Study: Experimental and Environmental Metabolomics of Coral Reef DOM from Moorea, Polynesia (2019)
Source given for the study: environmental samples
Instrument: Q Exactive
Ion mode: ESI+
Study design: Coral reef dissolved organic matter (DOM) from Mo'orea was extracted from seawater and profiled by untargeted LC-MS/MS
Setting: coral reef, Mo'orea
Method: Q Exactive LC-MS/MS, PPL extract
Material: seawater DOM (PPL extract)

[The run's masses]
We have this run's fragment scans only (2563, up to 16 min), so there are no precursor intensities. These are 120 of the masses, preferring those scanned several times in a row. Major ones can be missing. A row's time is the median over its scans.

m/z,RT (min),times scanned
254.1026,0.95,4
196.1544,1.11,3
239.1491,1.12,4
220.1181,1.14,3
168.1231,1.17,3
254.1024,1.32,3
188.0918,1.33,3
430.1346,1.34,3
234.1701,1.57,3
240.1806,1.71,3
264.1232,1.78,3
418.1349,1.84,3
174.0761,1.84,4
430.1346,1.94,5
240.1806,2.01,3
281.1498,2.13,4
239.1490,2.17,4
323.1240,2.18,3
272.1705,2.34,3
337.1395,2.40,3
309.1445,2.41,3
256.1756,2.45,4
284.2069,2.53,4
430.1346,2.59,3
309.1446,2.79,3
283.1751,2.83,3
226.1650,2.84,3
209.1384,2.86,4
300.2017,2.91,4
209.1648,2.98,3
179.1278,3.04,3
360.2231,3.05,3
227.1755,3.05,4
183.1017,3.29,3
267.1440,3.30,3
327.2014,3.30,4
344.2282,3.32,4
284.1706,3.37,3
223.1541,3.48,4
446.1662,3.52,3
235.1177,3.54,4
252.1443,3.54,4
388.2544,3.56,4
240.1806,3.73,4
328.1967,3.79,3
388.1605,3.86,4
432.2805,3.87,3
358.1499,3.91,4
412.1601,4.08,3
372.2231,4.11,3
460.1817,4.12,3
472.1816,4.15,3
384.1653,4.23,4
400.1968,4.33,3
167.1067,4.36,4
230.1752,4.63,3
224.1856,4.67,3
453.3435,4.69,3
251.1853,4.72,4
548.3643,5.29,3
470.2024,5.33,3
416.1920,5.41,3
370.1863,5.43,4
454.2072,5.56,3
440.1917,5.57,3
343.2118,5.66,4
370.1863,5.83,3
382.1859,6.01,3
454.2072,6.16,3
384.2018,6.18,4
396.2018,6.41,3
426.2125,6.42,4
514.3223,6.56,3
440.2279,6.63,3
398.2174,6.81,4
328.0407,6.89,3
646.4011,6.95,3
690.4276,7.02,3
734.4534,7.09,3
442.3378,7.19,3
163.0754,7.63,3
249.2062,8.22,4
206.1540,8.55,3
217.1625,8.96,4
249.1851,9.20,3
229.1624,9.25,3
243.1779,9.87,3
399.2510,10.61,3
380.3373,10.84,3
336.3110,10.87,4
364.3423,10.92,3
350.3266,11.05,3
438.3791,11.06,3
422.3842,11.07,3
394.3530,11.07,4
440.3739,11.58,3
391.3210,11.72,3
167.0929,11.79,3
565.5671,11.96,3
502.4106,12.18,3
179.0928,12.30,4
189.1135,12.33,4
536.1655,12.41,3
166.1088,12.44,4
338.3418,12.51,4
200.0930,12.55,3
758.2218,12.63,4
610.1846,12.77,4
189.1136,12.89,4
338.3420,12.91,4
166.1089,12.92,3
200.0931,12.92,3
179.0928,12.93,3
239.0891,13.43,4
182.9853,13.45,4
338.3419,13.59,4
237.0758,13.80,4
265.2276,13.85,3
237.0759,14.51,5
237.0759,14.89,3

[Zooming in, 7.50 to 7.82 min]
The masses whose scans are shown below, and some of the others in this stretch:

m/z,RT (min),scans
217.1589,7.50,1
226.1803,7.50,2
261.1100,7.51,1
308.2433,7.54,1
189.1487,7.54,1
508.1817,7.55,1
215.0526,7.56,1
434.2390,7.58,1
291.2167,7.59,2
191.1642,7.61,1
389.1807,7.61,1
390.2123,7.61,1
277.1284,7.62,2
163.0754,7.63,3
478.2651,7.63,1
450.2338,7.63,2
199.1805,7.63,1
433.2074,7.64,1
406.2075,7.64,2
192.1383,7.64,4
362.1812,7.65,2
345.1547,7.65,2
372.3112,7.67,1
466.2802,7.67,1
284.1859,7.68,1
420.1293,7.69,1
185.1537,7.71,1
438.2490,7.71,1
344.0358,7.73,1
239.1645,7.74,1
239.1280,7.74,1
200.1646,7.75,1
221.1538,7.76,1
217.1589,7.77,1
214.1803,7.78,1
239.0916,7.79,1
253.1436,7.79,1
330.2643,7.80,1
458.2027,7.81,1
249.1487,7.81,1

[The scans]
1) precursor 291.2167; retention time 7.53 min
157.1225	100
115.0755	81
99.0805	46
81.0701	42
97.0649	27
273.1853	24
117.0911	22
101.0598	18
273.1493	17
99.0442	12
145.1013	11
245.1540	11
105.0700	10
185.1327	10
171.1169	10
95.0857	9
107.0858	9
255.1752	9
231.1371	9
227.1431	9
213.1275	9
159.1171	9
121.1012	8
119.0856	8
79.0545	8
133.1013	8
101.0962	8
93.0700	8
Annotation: Ion C15H31O5+, likely [M+H]+ of C15H30O5; structure open. (p = 0.85).
Annotated peaks: 79.0545: C6H7+ | 81.0701: C6H9+ | 93.0700: C7H9+ | 95.0857: C7H11+ | 97.0649: C6H9O+ | 99.0442: C5H7O2+ | 99.0805: C6H11O+ (loss of C9H20O4) | 101.0598: C5H9O2+ (loss of C10H22O3) | 101.0962: C6H13O+ (loss of C9H18O4) | 105.0700: C8H9+ | 107.0858: C8H11+ | 115.0755: C6H11O2+ (loss of C9H20O3) | 117.0911: C6H13O2+ (loss of C9H18O3) | 119.0856: C9H11+ | 121.1012: C9H13+ | 133.1013: C10H13+ | 145.1013: C11H13+ | 157.1225: C9H17O2+ (loss of C6H14O3) | 159.1171: C12H15+

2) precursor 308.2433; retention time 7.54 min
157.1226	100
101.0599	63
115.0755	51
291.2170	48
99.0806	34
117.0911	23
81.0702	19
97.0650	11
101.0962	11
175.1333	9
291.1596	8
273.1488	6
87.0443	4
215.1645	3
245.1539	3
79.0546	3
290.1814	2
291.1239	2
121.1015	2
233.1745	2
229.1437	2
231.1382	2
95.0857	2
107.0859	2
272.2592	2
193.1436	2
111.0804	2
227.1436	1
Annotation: Comes out with scan 1, and together they fit one molecule, C15H30O5, as [M+H]+ there and [M+NH4]+ here. That would make the ion C15H34NO5+.
Annotated peaks: 81.0702: C6H9+ | 87.0443: C4H7O2+ | 97.0650: C6H9O+ | 99.0806: C6H11O+ | 101.0599: C5H9O2+ | 101.0962: C6H13O+ | 115.0755: C6H11O2+ | 117.0911: C6H13O2+ (loss of C9H21NO3) | 157.1226: C9H17O2+ | 175.1333: C9H19O3+ (loss of C6H15NO2) | 291.2170: C15H31O5+ (loss of NH3)

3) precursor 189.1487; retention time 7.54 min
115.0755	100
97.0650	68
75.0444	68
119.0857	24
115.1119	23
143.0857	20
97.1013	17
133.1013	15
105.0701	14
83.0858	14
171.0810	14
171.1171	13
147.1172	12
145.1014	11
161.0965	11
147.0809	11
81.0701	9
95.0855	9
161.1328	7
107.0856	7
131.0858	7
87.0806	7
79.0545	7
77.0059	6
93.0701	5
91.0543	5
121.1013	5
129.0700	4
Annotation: Ion C10H21O3+, likely [M+H]+ of C10H20O3; structure open. (p = 0.92).
Annotated peaks: 75.0444: C3H7O2+ (loss of C7H14O) | 79.0545: C6H7+ | 81.0701: C6H9+ | 83.0858: C6H11+ (loss of C4H10O3) | 87.0806: C5H11O+ (loss of C5H10O2) | 91.0543: C7H7+ | 93.0701: C7H9+ | 95.0855: C7H11+ | 97.0650: C6H9O+ | 97.1013: C7H13+ (loss of C3H8O3) | 105.0701: C8H9+ | 107.0856: C8H11+ | 115.0755: C6H11O2+ (loss of C4H10O) | 115.1119: C7H15O+ (loss of C3H6O2) | 119.0857: C9H11+ | 121.1013: C9H13+

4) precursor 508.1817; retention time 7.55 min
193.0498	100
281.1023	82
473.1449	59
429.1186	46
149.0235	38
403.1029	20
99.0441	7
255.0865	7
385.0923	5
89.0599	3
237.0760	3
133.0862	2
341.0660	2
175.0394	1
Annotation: [M+NH4]+ of C24H26O11; a weak lead is O=C(OCCO)c1ccc(C(=O)OCCOC(=O)c2ccc(C(=O)OCCOCCO)cc2)cc1 or something close to it. (p = 0.51).
Structure candidates for C24H26O11 [M+NH4]+, most likely first: 14% O=C(OCCO)c1ccc(C(=O)OCCOC(=O)c2ccc(C(=O)OCCOCCO)cc2)cc1 | 86% something else
Annotated peaks: 99.0441: C5H7O2+ | 149.0235: C8H5O3+ | 193.0498: C10H9O4+ | 255.0865: C12H15O6+ | 281.1023: C14H17O6+ | 403.1029: C20H19O9+ (loss of C4H11NO2) | 429.1186: C22H21O9+ | 473.1449: C24H25O10+ (loss of H2O + NH3)

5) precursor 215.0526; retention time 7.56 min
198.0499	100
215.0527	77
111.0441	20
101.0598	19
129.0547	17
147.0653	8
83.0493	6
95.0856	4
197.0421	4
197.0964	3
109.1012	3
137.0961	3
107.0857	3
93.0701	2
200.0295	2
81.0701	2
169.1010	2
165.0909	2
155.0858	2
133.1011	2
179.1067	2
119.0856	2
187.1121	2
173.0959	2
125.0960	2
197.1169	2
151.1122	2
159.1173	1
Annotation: Reads as metal adduct ion. (p = 0.50)

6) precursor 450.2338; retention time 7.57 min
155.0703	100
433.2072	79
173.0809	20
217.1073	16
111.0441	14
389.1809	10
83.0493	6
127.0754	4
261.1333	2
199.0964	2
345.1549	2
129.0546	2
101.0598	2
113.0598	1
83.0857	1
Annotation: [M+NH4]+ of C20H32O10, probably 1,4,7,14,17,20-hexaoxacyclohexacosane-8,13,21,26-tetrone, O=C1CCCCC(=O)OCCOCCOC(=O)CCCCC(=O)OCCOCCO1. (p = 0.73).
Structure candidates for C20H32O10 [M+NH4]+, most likely first: 73% 1,4,7,14,17,20-hexaoxacyclohexacosane-8,13,21,26-tetrone, O=C1CCCCC(=O)OCCOCCOC(=O)CCCCC(=O)OCCOCCO1 | 27% something else
Annotated peaks: 83.0493: C5H7O+ | 111.0441: C6H7O2+ | 155.0703: C8H11O3+ | 173.0809: C8H13O4+ | 217.1073: C10H17O5+ | 389.1809: C18H29O9+ (loss of C2H7NO) | 433.2072: C20H33O10+ (loss of NH3)

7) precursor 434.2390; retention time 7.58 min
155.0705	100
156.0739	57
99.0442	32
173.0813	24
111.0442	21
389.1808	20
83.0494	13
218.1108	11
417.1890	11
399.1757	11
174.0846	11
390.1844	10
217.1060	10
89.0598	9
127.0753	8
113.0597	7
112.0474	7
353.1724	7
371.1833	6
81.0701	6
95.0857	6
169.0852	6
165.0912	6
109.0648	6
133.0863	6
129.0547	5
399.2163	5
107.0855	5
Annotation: Tentative composition C20H36NO9+. (p = 0.55).
Annotated peaks: 81.0701: C6H9+ | 83.0494: C5H7O+ | 89.0598: C4H9O2+ | 95.0857: C7H11+ | 99.0442: C5H7O2+ | 107.0855: C8H11+ | 109.0648: C7H9O+ | 111.0442: C6H7O2+ | 113.0597: C6H9O2+ | 127.0753: C7H11O2+ | 129.0547: C6H9O3+ | 133.0863: C6H13O3+ | 155.0705: C8H11O3+ | 165.0912: C10H13O2+ | 169.0852: C9H13O3+ | 173.0813: C8H13O4+ | 389.1808: C18H29O9+ (loss of C2H7N)

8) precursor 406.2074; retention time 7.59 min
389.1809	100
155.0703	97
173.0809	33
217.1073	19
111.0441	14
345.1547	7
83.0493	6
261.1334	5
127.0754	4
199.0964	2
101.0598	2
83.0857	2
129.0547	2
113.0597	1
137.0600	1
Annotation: [M+NH4]+ of C18H28O9; best candidate, uncertain: 1,4,7,14,17-pentaoxacyclotricosane-8,13,18,23-tetrone, O=C1CCCCC(=O)OCCOC(=O)CCCCC(=O)OCCOCCO1. (p = 0.64).
Structure candidates for C18H28O9 [M+NH4]+, most likely first: 64% 1,4,7,14,17-pentaoxacyclotricosane-8,13,18,23-tetrone, O=C1CCCCC(=O)OCCOC(=O)CCCCC(=O)OCCOCCO1 | 36% something else
Annotated peaks: 83.0493: C5H7O+ | 111.0441: C6H7O2+ | 155.0703: C8H11O3+ | 173.0809: C8H13O4+ | 217.1073: C10H17O5+ (loss of C8H15NO4) | 261.1334: C12H21O6+ (loss of C6H11NO3) | 345.1547: C16H25O8+ (loss of C2H7NO) | 389.1809: C18H29O9+ (loss of NH3)

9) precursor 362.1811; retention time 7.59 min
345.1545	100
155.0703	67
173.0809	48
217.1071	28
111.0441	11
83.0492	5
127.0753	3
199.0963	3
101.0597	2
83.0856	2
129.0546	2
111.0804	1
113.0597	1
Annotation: Ion C16H28NO8+, likely [M+NH4]+ of C16H24O8; structure open. (p = 0.99). Class: Carboxylic acids and derivatives.
Structure candidates for C16H24O8 [M+NH4]+, most likely first: 44% 1,4,11,14-tetraoxacycloicosane-5,10,15,20-tetrone, O=C1CCCCC(=O)OCCOC(=O)CCCCC(=O)OCCO1 | 3% 1,6,11,16-tetraoxacycloicosane-2,5,12,15-tetrone, O=C1CCC(=O)OCCCCOC(=O)CCC(=O)OCCCCO1 | 53% something else
Annotated peaks: 83.0492: C5H7O+ | 111.0441: C6H7O2+ | 155.0703: C8H11O3+ | 173.0809: C8H13O4+ (loss of C8H15NO4) | 217.1071: C10H17O5+ (loss of C6H11NO3) | 345.1545: C16H25O8+ (loss of NH3)

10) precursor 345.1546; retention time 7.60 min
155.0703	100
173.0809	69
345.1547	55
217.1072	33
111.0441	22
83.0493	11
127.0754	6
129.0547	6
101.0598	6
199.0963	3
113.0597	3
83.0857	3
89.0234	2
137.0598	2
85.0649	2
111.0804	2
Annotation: Appears at about the same time as scan 9, and together they fit one molecule, C16H24O8, as [M+NH4]+ there and [M+H]+ here. So this ion is probably C16H25O8+.
Annotated peaks: 83.0493: C5H7O+ | 101.0598: C5H9O2+ | 111.0441: C6H7O2+ | 127.0754: C7H11O2+ | 129.0547: C6H9O3+ | 155.0703: C8H11O3+ (loss of C8H14O5) | 173.0809: C8H13O4+ (loss of C8H12O4) | 217.1072: C10H17O5+ (loss of C6H8O3) | 345.1547: C16H25O8+ (precursor)

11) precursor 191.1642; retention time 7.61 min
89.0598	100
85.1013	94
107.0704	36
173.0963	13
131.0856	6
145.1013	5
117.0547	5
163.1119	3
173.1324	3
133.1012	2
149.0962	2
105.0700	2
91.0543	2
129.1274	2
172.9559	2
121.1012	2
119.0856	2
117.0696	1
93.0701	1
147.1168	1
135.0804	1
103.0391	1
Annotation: Ion C10H23O3+, likely [M+H]+ of C10H22O3; structure open. (p = 0.99).
Structure candidates for C10H22O3 [M+H]+, most likely first: 29% 2-[2-(Hexyloxy)ethoxy]ethanol, CCCCCCOCCOCCO | 4% 2-[2-(3-methylpentoxy)ethoxy]ethanol, CCC(C)CCOCCOCCO | 67% something else
Annotated peaks: 85.1013: C6H13+ (loss of C4H10O3) | 89.0598: C4H9O2+ (loss of C6H14O) | 107.0704: C4H11O3+ (loss of C6H12)

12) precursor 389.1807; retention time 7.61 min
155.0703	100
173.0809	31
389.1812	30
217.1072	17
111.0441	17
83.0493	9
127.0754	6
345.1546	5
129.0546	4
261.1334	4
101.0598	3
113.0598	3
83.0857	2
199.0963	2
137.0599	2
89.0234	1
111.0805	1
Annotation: Elutes with scan 8, and the two masses fit one molecule, C18H28O9, as [M+NH4]+ there and [M+H]+ here. That would make the ion C18H29O9+.
Annotated peaks: 83.0493: C5H7O+ | 111.0441: C6H7O2+ | 127.0754: C7H11O2+ | 129.0546: C6H9O3+ | 155.0703: C8H11O3+ | 173.0809: C8H13O4+ | 217.1072: C10H17O5+ (loss of C8H12O4) | 345.1546: C16H25O8+ (loss of C2H4O) | 389.1812: C18H29O9+ (precursor)

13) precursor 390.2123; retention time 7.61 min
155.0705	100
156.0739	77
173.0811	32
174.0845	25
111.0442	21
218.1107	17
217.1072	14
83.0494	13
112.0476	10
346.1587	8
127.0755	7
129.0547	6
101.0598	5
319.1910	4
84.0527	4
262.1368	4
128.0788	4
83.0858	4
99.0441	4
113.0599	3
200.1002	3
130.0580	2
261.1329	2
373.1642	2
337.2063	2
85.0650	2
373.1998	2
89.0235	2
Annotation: Ion C18H32NO8+, likely [M+NH4]+ of C18H28O8; structure open. (p = 0.80).
Annotated peaks: 83.0494: C5H7O+ | 101.0598: C5H9O2+ | 111.0442: C6H7O2+ | 127.0755: C7H11O2+ | 129.0547: C6H9O3+ | 155.0705: C8H11O3+ | 173.0811: C8H13O4+ | 217.1072: C10H17O5+ (loss of C8H15NO3)

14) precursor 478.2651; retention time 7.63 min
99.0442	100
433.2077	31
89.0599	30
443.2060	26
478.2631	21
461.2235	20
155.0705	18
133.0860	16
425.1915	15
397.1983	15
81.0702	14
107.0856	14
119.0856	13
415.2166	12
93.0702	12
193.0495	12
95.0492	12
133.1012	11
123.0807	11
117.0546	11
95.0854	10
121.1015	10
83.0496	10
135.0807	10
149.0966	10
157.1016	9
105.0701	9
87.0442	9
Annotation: Ion C22H40NO10+, likely [M+NH4]+ of C22H36O10; structure open. A better scan would help confirm this. (p = 0.78).
Annotated peaks: 81.0702: C6H9+ | 83.0496: C5H7O+ | 87.0442: C4H7O2+ | 89.0599: C4H9O2+ | 93.0702: C7H9+ | 95.0492: C6H7O+ | 95.0854: C7H11+ | 99.0442: C5H7O2+ | 105.0701: C8H9+ | 107.0856: C8H11+ | 117.0546: C5H9O3+ | 119.0856: C9H11+ | 121.1015: C9H13+ | 123.0807: C8H11O+ | 133.0860: C6H13O3+ | 133.1012: C10H13+ | 135.0807: C9H11O+ | 149.0966: C10H13O+ | 155.0705: C8H11O3+ | 157.1016: C12H13+ | 193.0495: C10H9O4+ | 433.2077: C20H33O10+ (loss of C2H7N) | 478.2631: C22H40NO10+ (precursor)

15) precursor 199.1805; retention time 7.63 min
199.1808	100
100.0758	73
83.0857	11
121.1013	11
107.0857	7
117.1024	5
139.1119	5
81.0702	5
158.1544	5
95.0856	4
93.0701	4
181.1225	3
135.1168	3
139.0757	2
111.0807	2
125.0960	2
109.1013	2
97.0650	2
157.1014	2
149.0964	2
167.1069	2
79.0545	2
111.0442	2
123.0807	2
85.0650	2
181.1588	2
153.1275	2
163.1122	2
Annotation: Ion C11H23N2O+, likely [M+H]+ of C11H22N2O; structure open. (p = 0.96).
Annotated peaks: 81.0702: C6H9+ (loss of C5H14N2O) | 83.0857: C6H11+ (loss of C5H12N2O) | 93.0701: C7H9+ | 95.0856: C7H11+ (loss of C4H12N2O) | 100.0758: C5H10NO+ (loss of C6H13N) | 107.0857: C8H11+ | 117.1024: C5H13N2O+ (loss of C6H10) | 121.1013: C9H13+ | 139.1119: C9H15O+ (loss of C2H8N2) | 158.1544: C9H20NO+ (loss of C2H3N) | 199.1808: C11H23N2O+ (precursor)

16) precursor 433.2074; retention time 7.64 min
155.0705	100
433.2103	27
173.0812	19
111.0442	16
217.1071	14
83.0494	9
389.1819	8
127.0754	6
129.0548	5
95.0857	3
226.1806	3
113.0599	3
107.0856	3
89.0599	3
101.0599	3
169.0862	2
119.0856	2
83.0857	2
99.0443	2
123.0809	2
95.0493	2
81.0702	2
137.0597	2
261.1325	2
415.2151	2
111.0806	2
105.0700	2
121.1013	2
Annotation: Appears at about the same time as scan 6, and the two masses fit one molecule, C20H32O10, as [M+NH4]+ there and [M+H]+ here. That would make the ion C20H33O10+.
Annotated peaks: 83.0494: C5H7O+ | 111.0442: C6H7O2+ | 127.0754: C7H11O2+ | 129.0548: C6H9O3+ | 155.0705: C8H11O3+ | 173.0812: C8H13O4+ | 217.1071: C10H17O5+ | 389.1819: C18H29O9+ (loss of C2H4O) | 433.2103: C20H33O10+ (precursor)

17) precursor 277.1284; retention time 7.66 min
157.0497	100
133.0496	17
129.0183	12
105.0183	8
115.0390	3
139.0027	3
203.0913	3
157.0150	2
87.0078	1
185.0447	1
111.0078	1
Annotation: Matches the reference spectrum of Triethyl citrate. Formula C12H20O7, ion [M+H]+, structure CCOC(=O)CC(O)(CC(=O)OCC)C(=O)OCC.
Annotated peaks: 87.0078: C3H3O3+ (loss of C9H18O4) | 105.0183: C3H5O4+ (loss of C9H16O3) | 111.0078: C5H3O3+ | 115.0390: C5H7O3+ (loss of C7H14O4) | 129.0183: C5H5O4+ (loss of C7H16O3) | 133.0496: C5H9O4+ (loss of C7H12O3) | 157.0497: C7H9O4+ (loss of C5H12O3) | 203.0913: C9H15O5+ (loss of C3H6O2)

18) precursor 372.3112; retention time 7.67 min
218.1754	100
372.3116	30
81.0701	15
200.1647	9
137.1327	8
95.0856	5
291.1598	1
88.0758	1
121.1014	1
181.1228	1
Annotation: Level 4: C21H42NO4+.
Annotated peaks: 81.0701: C6H9+ | 95.0856: C7H11+ | 137.1327: C10H17+ | 200.1647: C11H22NO2+ (loss of C10H20O2) | 218.1754: C11H24NO3+ (loss of C10H18O) | 372.3116: C21H42NO4+ (precursor)

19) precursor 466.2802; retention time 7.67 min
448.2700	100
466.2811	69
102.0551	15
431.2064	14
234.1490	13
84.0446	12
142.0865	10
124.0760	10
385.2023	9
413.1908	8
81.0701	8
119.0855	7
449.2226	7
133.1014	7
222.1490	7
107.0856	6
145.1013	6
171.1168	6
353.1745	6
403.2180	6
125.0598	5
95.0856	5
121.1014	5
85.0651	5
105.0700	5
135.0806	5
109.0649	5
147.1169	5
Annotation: Ion formula C25H40NO7+; adduct and structure open. (p = 1.00).
Annotated peaks: 81.0701: C6H9+ | 84.0446: C4H6NO+ | 85.0651: C5H9O+ | 95.0856: C7H11+ | 102.0551: C4H8NO2+ | 105.0700: C8H9+ | 107.0856: C8H11+ | 109.0649: C7H9O+ | 119.0855: C9H11+ | 121.1014: C9H13+ | 124.0760: C7H10NO+ | 125.0598: C7H9O2+ | 133.1014: C10H13+ | 135.0806: C9H11O+ | 142.0865: C7H12NO2+ | 145.1013: C11H13+ | 147.1169: C11H15+ | 171.1168: C13H15+ | 222.1490: C13H20NO2+ | 234.1490: C14H20NO2+ | 353.1745: C22H25O4+ | 385.2023: C23H29O5+ | 448.2700: C25H38NO6+ (loss of H2O) | 466.2811: C25H40NO7+ (precursor)

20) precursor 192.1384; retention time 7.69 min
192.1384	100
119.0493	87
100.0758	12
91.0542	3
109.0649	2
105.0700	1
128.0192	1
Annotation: [M+H]+ of C12H17NO: DEET, CCN(CC)C(=O)c1cccc(C)c1. (p = 0.94).
Structure candidates for C12H17NO [M+H]+, most likely first: 94% DEET, CCN(CC)C(=O)c1cccc(C)c1 | 6% something else
Annotated peaks: 100.0758: C5H10NO+ (piece *C(=O)N(CC)CC) | 119.0493: C8H7O+ (piece *C(=O)c1cccc(C)c1) | 192.1384: C12H18NO+ (precursor)

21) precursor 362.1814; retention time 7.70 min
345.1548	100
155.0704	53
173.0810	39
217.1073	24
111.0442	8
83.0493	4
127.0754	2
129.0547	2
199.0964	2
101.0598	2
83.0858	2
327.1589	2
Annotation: Ion C16H28NO8+, likely [M+NH4]+ of C16H24O8; structure open. (p = 0.99). Class: Carboxylic acids and derivatives.
Structure candidates for C16H24O8 [M+NH4]+, most likely first: 44% 1,4,11,14-tetraoxacycloicosane-5,10,15,20-tetrone, O=C1CCCCC(=O)OCCOC(=O)CCCCC(=O)OCCO1 | 3% 1,6,11,16-tetraoxacycloicosane-2,5,12,15-tetrone, O=C1CCC(=O)OCCCCOC(=O)CCC(=O)OCCCCO1 | 53% something else
Annotated peaks: 111.0442: C6H7O2+ | 155.0704: C8H11O3+ | 173.0810: C8H13O4+ (loss of C8H15NO4) | 217.1073: C10H17O5+ (loss of C6H11NO3) | 345.1548: C16H25O8+ (loss of NH3)

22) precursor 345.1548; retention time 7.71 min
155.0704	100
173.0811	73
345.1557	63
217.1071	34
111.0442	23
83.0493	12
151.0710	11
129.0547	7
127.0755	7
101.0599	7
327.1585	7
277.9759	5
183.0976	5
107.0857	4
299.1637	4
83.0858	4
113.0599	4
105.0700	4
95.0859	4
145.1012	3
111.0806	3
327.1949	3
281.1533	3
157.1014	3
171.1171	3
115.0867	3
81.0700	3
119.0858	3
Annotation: Elutes with scan 9, and together they fit one molecule, C16H24O8, as [M+NH4]+ there and [M+H]+ here. The ion is then C16H25O8+.
Annotated peaks: 83.0493: C5H7O+ | 83.0858: C6H11+ | 101.0599: C5H9O2+ | 107.0857: C8H11+ | 111.0442: C6H7O2+ | 127.0755: C7H11O2+ | 129.0547: C6H9O3+ | 155.0704: C8H11O3+ (loss of C8H14O5) | 173.0811: C8H13O4+ (loss of C8H12O4) | 217.1071: C10H17O5+ (loss of C6H8O3) | 345.1557: C16H25O8+ (precursor)

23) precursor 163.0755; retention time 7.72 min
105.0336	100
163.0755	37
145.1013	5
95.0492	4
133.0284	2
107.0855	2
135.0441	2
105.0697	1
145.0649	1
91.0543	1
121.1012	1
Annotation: Ion formula C10H11O2+; adduct and structure open. (p = 1.00).
Annotated peaks: 105.0336: C7H5O+ (loss of C3H6O) | 163.0755: C10H11O2+ (precursor)

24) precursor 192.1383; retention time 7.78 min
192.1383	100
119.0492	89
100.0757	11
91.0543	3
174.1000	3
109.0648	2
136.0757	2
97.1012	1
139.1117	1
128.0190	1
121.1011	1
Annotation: [M+H]+ of C12H17NO: DEET, CCN(CC)C(=O)c1cccc(C)c1. (p = 0.93). Class: Benzene and substituted derivatives.
Structure candidates for C12H17NO [M+H]+, most likely first: 93% DEET, CCN(CC)C(=O)c1cccc(C)c1 | 7% something else
Annotated peaks: 100.0757: C5H10NO+ (piece *C(=O)N(CC)CC) | 119.0492: C8H7O+ (piece *C(=O)c1cccc(C)c1) | 192.1383: C12H18NO+ (precursor)

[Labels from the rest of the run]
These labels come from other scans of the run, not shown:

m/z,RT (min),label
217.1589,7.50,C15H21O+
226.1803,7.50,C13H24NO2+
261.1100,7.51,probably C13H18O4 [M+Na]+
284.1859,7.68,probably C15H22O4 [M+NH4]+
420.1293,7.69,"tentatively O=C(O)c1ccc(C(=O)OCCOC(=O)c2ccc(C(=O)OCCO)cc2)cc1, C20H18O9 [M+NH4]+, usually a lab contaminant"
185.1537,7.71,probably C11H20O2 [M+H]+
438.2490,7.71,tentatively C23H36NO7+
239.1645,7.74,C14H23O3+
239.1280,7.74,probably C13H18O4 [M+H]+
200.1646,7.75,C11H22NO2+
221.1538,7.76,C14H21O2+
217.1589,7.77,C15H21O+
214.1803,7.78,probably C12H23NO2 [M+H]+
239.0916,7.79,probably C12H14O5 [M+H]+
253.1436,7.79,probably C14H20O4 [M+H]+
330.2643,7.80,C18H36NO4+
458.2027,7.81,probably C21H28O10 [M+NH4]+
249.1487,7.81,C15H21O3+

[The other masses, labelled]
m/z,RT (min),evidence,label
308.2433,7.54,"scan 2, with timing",probably [M+NH4]+ of the molecule that gives 291.2167 (C15H30O5)
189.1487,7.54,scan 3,probably C10H20O3 [M+H]+
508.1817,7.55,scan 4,"tentatively O=C(OCCO)c1ccc(C(=O)OCCOC(=O)c2ccc(C(=O)OCCOCCO)cc2)cc1 or an isomer, C24H26O11 [M+NH4]+, usually a lab contaminant"
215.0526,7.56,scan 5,probably a metal adduct ion
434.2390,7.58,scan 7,tentatively C20H36NO9+
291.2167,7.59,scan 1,probably C15H30O5 [M+H]+
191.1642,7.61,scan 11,probably C10H22O3 [M+H]+
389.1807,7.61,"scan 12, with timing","probably [M+H]+ of the molecule that gives 406.2075 (C18H28O9), usually a lab contaminant"
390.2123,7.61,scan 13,probably C18H28O8 [M+NH4]+
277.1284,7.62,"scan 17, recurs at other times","putatively Triethyl citrate, C12H20O7 [M+H]+, usually a lab contaminant (perhaps background, or a peak's tail)"
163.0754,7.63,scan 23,C10H11O2+
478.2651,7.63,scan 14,probably C22H36O10 [M+NH4]+
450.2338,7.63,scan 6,"likely 1,4,7,14,17,20-hexaoxacyclohexacosane-8,13,21,26-tetrone, C20H32O10 [M+NH4]+, usually a lab contaminant"
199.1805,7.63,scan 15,probably C11H22N2O [M+H]+
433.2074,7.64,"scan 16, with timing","probably [M+H]+ of the molecule that gives 450.2338 (C20H32O10), usually a lab contaminant"
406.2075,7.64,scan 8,"tentatively 1,4,7,14,17-pentaoxacyclotricosane-8,13,18,23-tetrone, C18H28O9 [M+NH4]+, usually a lab contaminant"
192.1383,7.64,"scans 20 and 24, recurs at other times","DEET, C12H17NO [M+H]+ (perhaps background, or a peak's tail)"
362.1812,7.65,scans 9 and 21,probably C16H24O8 [M+NH4]+
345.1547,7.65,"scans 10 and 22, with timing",probably [M+H]+ of the molecule that gives 362.1812 (C16H24O8)
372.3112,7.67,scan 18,C21H42NO4+
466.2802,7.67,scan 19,C25H40NO7+
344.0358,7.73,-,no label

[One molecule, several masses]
- At 7.59 min, 2 masses probably come from one molecule, C15H30O5: 291.2167 [M+H]+ and 308.2433 [M+NH4]+.
- At 7.63 min, 2 masses probably come from one molecule, likely 1,4,7,14,17,20-hexaoxacyclohexacosane-8,13,21,26-tetrone (C20H32O10), usually a lab contaminant: 450.2338 [M+NH4]+ and 433.2074 [M+H]+.
- At 7.64 min, 2 masses probably come from one molecule, tentatively 1,4,7,14,17-pentaoxacyclotricosane-8,13,18,23-tetrone (C18H28O9), usually a lab contaminant: 406.2075 [M+NH4]+ and 389.1807 [M+H]+.
- At 7.65 min, 2 masses probably come from one molecule, C16H24O8: 362.1812 [M+NH4]+ and 345.1547 [M+H]+.